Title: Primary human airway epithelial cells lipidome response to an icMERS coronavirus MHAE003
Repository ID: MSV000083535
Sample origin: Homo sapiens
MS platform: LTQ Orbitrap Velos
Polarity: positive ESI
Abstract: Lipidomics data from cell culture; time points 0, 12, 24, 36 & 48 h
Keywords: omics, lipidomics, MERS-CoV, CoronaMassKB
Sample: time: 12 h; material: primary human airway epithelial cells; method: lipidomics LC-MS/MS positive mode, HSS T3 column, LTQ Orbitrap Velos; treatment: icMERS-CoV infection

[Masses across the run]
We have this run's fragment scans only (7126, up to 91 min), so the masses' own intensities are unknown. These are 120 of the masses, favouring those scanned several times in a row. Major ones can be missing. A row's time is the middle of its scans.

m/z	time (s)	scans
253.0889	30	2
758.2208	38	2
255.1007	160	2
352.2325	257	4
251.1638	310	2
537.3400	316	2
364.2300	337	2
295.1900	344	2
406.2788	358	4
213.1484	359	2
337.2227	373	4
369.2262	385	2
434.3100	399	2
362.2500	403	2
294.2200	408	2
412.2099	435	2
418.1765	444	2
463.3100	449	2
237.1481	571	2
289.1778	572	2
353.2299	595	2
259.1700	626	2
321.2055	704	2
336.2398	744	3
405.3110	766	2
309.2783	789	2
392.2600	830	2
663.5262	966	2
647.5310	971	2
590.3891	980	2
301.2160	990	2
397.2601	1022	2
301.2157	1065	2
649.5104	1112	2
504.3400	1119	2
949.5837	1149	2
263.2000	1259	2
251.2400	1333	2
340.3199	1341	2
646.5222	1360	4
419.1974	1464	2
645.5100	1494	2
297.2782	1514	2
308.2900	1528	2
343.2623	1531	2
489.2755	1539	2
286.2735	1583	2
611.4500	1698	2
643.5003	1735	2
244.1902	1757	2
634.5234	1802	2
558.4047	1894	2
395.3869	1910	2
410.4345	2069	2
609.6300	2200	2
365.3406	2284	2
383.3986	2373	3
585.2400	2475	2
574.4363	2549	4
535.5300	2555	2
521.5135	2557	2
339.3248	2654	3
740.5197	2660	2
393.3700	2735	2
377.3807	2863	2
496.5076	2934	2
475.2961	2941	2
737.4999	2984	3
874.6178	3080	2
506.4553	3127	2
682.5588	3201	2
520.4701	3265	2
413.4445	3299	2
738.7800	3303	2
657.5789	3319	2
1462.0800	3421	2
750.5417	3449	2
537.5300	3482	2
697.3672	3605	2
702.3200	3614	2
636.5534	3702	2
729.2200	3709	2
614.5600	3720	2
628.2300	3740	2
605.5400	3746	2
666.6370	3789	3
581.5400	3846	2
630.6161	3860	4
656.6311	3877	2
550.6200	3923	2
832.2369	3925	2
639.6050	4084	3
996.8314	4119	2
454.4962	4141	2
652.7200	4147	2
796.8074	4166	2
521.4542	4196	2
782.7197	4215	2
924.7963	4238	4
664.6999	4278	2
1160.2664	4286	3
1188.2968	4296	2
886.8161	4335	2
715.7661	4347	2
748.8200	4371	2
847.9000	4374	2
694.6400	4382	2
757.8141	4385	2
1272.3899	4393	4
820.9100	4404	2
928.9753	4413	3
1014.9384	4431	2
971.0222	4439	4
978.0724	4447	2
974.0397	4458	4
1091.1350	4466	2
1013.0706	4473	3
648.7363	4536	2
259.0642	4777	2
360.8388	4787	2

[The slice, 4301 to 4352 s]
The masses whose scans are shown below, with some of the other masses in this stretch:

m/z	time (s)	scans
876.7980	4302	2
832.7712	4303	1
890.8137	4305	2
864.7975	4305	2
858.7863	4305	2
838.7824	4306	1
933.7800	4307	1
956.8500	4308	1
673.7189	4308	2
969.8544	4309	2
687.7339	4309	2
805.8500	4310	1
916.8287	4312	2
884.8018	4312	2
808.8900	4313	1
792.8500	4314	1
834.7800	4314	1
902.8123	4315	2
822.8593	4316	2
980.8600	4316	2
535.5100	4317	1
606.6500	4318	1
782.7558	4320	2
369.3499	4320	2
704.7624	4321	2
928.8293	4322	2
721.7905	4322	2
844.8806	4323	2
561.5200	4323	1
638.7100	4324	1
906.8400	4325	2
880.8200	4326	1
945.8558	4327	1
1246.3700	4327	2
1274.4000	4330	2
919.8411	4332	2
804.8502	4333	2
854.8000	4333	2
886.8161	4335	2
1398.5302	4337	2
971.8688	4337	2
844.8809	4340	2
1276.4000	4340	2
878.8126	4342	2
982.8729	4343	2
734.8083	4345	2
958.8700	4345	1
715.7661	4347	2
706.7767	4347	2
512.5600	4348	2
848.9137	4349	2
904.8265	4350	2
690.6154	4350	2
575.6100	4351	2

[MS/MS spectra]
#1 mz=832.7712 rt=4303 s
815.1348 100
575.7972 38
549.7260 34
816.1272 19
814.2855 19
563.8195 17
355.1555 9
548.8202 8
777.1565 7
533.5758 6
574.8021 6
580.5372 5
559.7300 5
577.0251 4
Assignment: Tentative composition C53H102NO5+. A better scan would help confirm this.

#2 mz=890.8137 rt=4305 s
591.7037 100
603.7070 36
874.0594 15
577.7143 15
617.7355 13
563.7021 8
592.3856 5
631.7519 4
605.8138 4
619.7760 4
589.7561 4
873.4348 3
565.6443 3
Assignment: Tentative composition C56H108NO6+.

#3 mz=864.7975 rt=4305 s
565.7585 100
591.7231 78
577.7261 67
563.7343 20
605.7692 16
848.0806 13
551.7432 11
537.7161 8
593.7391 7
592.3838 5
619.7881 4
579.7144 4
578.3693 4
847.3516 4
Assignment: The ion is C54H106NO6+. A better scan would help confirm this.

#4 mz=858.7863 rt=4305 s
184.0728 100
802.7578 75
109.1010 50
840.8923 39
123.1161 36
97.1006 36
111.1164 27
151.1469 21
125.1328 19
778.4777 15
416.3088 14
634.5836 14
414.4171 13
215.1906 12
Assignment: Small ions: 125.1328 C9H17+, 123.1161 C9H15+, 111.1164 C8H15+, 109.1010 C8H13+, 97.1006 C7H13+. No formula scored well. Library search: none.

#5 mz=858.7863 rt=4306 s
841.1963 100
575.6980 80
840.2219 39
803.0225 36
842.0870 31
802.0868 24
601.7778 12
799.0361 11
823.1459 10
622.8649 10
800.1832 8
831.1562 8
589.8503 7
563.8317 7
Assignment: Tentative composition C55H104NO5+. A better scan would help confirm this.

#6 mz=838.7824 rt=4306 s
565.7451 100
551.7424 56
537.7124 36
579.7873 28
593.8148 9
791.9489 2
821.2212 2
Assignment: Tentative composition C52H104NO6+.

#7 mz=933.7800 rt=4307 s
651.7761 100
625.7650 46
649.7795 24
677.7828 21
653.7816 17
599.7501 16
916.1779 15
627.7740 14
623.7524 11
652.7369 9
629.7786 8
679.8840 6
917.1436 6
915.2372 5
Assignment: Tentative composition C59H106NaO6+. Another ion of the same compound would help confirm this.

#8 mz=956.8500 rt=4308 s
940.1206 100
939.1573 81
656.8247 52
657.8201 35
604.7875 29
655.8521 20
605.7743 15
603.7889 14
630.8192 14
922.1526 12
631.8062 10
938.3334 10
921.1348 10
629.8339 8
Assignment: Tentative composition C61H112NO6+. The selected precursor is its M+2 isotope peak.

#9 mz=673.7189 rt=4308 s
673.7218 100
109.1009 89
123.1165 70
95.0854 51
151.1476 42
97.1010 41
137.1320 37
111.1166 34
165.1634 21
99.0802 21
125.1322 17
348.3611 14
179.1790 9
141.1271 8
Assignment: Small ions: 165.1634 C12H21+, 151.1476 C11H19+, 137.1320 C10H17+, 125.1322 C9H17+, 123.1165 C9H15+, 111.1166 C8H15+, 109.1009 C8H13+, 97.1010 C7H13+, 95.0854 C7H11+. Tentative formulas, best first: C47H93O+, score 0.44. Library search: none.

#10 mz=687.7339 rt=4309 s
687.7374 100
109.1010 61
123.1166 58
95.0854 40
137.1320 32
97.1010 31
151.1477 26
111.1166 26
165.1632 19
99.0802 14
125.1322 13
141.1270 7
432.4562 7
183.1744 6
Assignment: Small ions: 165.1632 C12H21+, 151.1477 C11H19+, 137.1320 C10H17+, 125.1322 C9H17+, 123.1166 C9H15+, 111.1166 C8H15+, 109.1010 C8H13+, 97.1010 C7H13+, 95.0854 C7H11+. Tentative formulas, best first: C48H95O+, score 0.45. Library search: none.

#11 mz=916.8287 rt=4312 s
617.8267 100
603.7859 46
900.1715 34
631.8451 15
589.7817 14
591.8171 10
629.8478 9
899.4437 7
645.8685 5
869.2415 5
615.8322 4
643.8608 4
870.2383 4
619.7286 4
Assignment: Tentative composition C58H110NO6+. Some main peaks are unassigned, so the spectrum may be mixed.

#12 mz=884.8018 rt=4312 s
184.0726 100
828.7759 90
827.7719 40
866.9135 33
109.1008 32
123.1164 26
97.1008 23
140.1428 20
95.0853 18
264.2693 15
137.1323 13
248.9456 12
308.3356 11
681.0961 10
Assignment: Small ions: 140.1428 C9H18N+, 137.1323 C10H17+, 123.1164 C9H15+, 109.1008 C8H13+, 97.1008 C7H13+, 95.0853 C7H11+. No formula scored well. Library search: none.

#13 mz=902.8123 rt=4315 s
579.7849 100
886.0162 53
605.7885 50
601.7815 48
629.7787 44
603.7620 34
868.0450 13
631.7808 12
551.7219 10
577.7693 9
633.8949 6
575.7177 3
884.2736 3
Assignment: Tentative composition C57H108NO6+.

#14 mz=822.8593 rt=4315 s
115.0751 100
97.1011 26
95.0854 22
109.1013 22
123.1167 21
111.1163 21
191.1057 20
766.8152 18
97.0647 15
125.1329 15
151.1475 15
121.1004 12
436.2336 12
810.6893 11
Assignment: Small ions: 151.1475 C11H19+, 125.1329 C9H17+, 123.1167 C9H15+, 121.1004 C9H13+, 111.1163 C8H15+, 109.1013 C8H13+, 97.1011 C7H13+, 95.0854 C7H11+. No formula scored well. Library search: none.

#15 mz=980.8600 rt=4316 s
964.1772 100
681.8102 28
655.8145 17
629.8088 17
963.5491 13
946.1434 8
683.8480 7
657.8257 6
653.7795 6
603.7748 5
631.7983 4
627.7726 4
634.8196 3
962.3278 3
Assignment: Tentative composition C63H114NO6+. Some main peaks are unassigned, so the spectrum may be mixed.

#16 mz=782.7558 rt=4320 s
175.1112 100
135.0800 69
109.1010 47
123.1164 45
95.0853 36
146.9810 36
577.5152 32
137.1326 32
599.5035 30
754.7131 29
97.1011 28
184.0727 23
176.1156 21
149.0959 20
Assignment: C49H100NO5+; most likely C49H96O5 as [M+NH4]+. No structure assigned. A better scan would help confirm this. Estimated probability 0.71.
Peak assignments: m/z 95.0853 C7H11+; m/z 97.1011 C7H13+; m/z 109.1010 C8H13+; m/z 123.1164 C9H15+; m/z 135.0800 C9H11O+; m/z 137.1326 C10H17+; m/z 149.0959 C10H13O+; m/z 175.1112 C12H15O+

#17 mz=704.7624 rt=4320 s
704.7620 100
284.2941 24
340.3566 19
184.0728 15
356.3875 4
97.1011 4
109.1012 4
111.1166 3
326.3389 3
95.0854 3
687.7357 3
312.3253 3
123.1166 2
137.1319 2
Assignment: Losses from the precursor: NH3 to 687.7357. Small ions: 137.1319 C10H17+, 123.1166 C9H15+, 111.1166 C8H15+, 109.1012 C8H13+, 97.1011 C7H13+, 95.0854 C7H11+. No formula scored well. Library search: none.

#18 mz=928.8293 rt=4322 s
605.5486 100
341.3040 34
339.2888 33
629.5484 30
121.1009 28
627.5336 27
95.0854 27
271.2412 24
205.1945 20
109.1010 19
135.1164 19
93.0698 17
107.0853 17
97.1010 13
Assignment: Tentative composition C57H111NNaO6+. Another ion of the same compound would help confirm this. Estimated probability 0.89.
Peak assignments: m/z 93.0698 C7H9+; m/z 95.0854 C7H11+; m/z 97.1010 C7H13+; m/z 107.0853 C8H11+; m/z 109.1010 C8H13+; m/z 121.1009 C9H13+; m/z 135.1164 C10H15+; m/z 205.1945 C15H25+; m/z 271.2412 C20H31+; m/z 339.2888 C21H39O3+; m/z 341.3040 C21H41O3+; m/z 627.5336 C39H72NaO4+; m/z 629.5484 C39H74NaO4+

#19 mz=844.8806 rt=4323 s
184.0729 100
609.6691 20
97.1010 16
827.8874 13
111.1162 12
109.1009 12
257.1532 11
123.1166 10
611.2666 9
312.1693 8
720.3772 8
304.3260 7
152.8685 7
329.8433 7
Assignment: Small ions: 123.1166 C9H15+, 111.1162 C8H15+, 109.1009 C8H13+, 97.1010 C7H13+. No formula scored well. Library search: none.

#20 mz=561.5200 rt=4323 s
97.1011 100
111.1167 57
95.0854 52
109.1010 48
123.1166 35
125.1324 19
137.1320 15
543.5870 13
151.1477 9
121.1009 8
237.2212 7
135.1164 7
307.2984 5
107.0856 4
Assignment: Tentative formulas, best first: C37H69O3+, score 0.54. If C37H69O3+: fragments: 307.2984 C21H39O+, 237.2212 C16H29O+, 151.1477 C11H19+, 137.1320 C10H17+, 135.1164 C10H15+, 125.1324 C9H17+, 123.1166 C9H15+, 121.1009 C9H13+, 111.1167 C8H15+, 109.1010 C8H13+, 107.0856 C8H11+, 97.1011 C7H13+, 95.0854 C7H11+. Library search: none.

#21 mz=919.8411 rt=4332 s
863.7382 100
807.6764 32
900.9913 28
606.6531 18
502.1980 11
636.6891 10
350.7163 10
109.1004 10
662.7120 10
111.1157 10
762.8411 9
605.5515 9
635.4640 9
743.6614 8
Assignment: Small ions: 111.1157 C8H15+, 109.1004 C8H13+. No formula scored well. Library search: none.

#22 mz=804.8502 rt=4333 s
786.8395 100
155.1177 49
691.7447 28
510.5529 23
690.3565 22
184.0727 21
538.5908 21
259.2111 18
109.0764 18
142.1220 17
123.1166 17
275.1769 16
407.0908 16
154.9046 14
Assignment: Losses from the precursor: H2O to 786.8395. Small ions: 123.1166 C9H15+, 109.0764 C6H9N2+. No formula scored well. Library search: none.

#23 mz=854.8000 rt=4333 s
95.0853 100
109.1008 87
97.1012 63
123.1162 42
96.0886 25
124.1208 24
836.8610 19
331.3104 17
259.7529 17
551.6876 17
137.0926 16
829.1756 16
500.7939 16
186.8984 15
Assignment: Small ions: 123.1162 C9H15+, 109.1008 C8H13+, 97.1012 C7H13+, 95.0853 C7H11+. No formula scored well. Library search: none.

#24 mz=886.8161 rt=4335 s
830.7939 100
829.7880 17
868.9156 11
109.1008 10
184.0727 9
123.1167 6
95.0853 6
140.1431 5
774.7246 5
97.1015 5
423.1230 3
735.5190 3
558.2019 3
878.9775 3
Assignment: Small ions: 140.1431 C9H18N+, 123.1167 C9H15+, 109.1008 C8H13+, 95.0853 C7H11+. No formula scored well. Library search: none.

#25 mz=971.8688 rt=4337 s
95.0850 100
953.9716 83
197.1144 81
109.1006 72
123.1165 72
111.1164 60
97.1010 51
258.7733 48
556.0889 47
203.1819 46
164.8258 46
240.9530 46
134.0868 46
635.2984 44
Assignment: Tentative composition C61H115N2O6+. Another ion of the same compound would help confirm this.

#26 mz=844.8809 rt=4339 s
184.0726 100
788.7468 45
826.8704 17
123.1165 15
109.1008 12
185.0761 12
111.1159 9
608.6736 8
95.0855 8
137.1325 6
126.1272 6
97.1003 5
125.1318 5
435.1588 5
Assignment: Losses from the precursor: H2O to 826.8704. Small ions: 137.1325 C10H17+, 126.1272 C8H16N+, 123.1165 C9H15+, 111.1159 C8H15+, 109.1008 C8H13+, 97.1003 C7H13+, 95.0855 C7H11+. No formula scored well. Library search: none.

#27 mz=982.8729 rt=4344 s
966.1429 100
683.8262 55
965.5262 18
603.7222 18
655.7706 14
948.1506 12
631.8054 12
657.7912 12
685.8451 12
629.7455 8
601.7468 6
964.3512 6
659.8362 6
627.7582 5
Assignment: Tentative composition C63H116NO6+. Some main peaks are unassigned, so the spectrum may be mixed.

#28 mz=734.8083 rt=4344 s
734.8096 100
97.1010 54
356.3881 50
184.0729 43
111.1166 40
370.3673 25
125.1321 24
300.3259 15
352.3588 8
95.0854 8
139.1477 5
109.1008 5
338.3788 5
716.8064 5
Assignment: Small ions: 139.1477 C10H19+, 125.1321 C9H17+, 111.1166 C8H15+, 109.1008 C8H13+, 97.1010 C7H13+, 95.0854 C7H11+. No formula scored well. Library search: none.

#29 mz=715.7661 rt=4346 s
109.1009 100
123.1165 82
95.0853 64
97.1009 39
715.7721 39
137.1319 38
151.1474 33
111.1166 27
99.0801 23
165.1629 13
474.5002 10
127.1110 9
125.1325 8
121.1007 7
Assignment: Tentative formulas, best first: C50H99O+, score 0.63. The first would be C50H98O as [M+H]+. If C50H99O+: assigned ions: 165.1629 C12H21+, 151.1474 C11H19+, 137.1319 C10H17+, 127.1110 C8H15O+, 125.1325 C9H17+, 123.1165 C9H15+, 121.1007 C9H13+, 111.1166 C8H15+, 109.1009 C8H13+, 99.0801 C6H11O+, 97.1009 C7H13+, 95.0853 C7H11+. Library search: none.

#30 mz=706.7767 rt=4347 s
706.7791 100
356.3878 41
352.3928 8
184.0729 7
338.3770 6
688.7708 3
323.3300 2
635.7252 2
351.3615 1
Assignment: Tentative formulas, best first: C48H100NO+, score 0.69. If C48H100NO+: assigned product ions: 688.7708 C48H98N+, 356.3878 C23H50NO+, 352.3928 C24H50N+, 338.3770 C23H48N+, 323.3300 C22H43O+. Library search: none.

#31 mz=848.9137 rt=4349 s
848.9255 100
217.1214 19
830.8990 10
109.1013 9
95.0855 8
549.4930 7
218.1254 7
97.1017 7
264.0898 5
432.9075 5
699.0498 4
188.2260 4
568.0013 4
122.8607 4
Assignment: Tentative composition C57H118NO2+.

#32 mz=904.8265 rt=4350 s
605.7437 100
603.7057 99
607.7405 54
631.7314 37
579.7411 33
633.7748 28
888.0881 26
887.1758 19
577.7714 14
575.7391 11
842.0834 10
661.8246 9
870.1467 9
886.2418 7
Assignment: Tentative composition C57H110NO6+. A better scan would help confirm this.

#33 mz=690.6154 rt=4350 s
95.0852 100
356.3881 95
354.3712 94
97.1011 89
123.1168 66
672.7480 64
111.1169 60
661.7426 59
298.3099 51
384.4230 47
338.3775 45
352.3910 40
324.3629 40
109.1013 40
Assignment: Tentative composition C47H80NO2+. Estimated probability 0.57.
Peak assignments: m/z 95.0852 C7H11+; m/z 97.1011 C7H13+; m/z 109.1013 C8H13+; m/z 111.1169 C8H15+; m/z 123.1168 C9H15+; m/z 298.3099 C19H40NO+; m/z 324.3629 C22H46N+; m/z 338.3775 C23H48N+; m/z 352.3910 C24H50N+; m/z 354.3712 C23H48NO+; m/z 356.3881 C23H50NO+

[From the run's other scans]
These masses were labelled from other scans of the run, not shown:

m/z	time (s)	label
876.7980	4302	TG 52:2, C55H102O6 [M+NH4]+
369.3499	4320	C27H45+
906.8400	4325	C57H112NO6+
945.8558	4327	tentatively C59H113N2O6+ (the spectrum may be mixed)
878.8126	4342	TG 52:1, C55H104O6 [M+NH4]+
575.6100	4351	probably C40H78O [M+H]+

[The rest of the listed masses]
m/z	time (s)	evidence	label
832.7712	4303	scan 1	tentatively C53H102NO5+
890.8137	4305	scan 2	tentatively C56H108NO6+
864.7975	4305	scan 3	probably C54H106NO6+
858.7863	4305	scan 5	tentatively C55H104NO5+
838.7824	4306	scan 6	tentatively C52H104NO6+
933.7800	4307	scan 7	tentatively C59H106NaO6+
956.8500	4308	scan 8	perhaps an isotope peak of C61H112NO6+
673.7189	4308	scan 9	not assigned
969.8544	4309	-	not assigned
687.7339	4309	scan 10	not assigned
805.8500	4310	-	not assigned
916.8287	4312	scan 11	tentatively C58H110NO6+ (the spectrum may be mixed)
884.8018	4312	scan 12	not assigned
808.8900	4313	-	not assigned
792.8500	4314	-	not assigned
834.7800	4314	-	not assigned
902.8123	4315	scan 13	tentatively C57H108NO6+
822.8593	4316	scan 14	not assigned
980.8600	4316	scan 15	tentatively C63H114NO6+ (the spectrum may be mixed)
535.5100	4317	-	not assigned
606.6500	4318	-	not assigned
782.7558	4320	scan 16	probably C49H96O5 [M+NH4]+
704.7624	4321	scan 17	not assigned
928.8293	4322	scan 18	tentatively C57H111NNaO6+
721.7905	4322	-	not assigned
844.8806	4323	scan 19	not assigned
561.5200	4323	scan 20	not assigned
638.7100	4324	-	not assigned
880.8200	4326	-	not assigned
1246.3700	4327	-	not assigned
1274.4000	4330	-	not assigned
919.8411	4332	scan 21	not assigned
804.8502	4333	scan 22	not assigned
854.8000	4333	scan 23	not assigned
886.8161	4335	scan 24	not assigned
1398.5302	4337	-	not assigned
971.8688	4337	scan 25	tentatively C61H115N2O6+
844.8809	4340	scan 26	not assigned
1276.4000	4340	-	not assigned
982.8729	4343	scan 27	tentatively C63H116NO6+ (the spectrum may be mixed)
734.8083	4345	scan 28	not assigned
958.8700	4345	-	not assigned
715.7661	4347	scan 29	not assigned
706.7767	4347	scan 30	not assigned
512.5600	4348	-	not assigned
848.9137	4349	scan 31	tentatively C57H118NO2+
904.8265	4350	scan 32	tentatively C57H110NO6+
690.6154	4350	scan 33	tentatively C47H80NO2+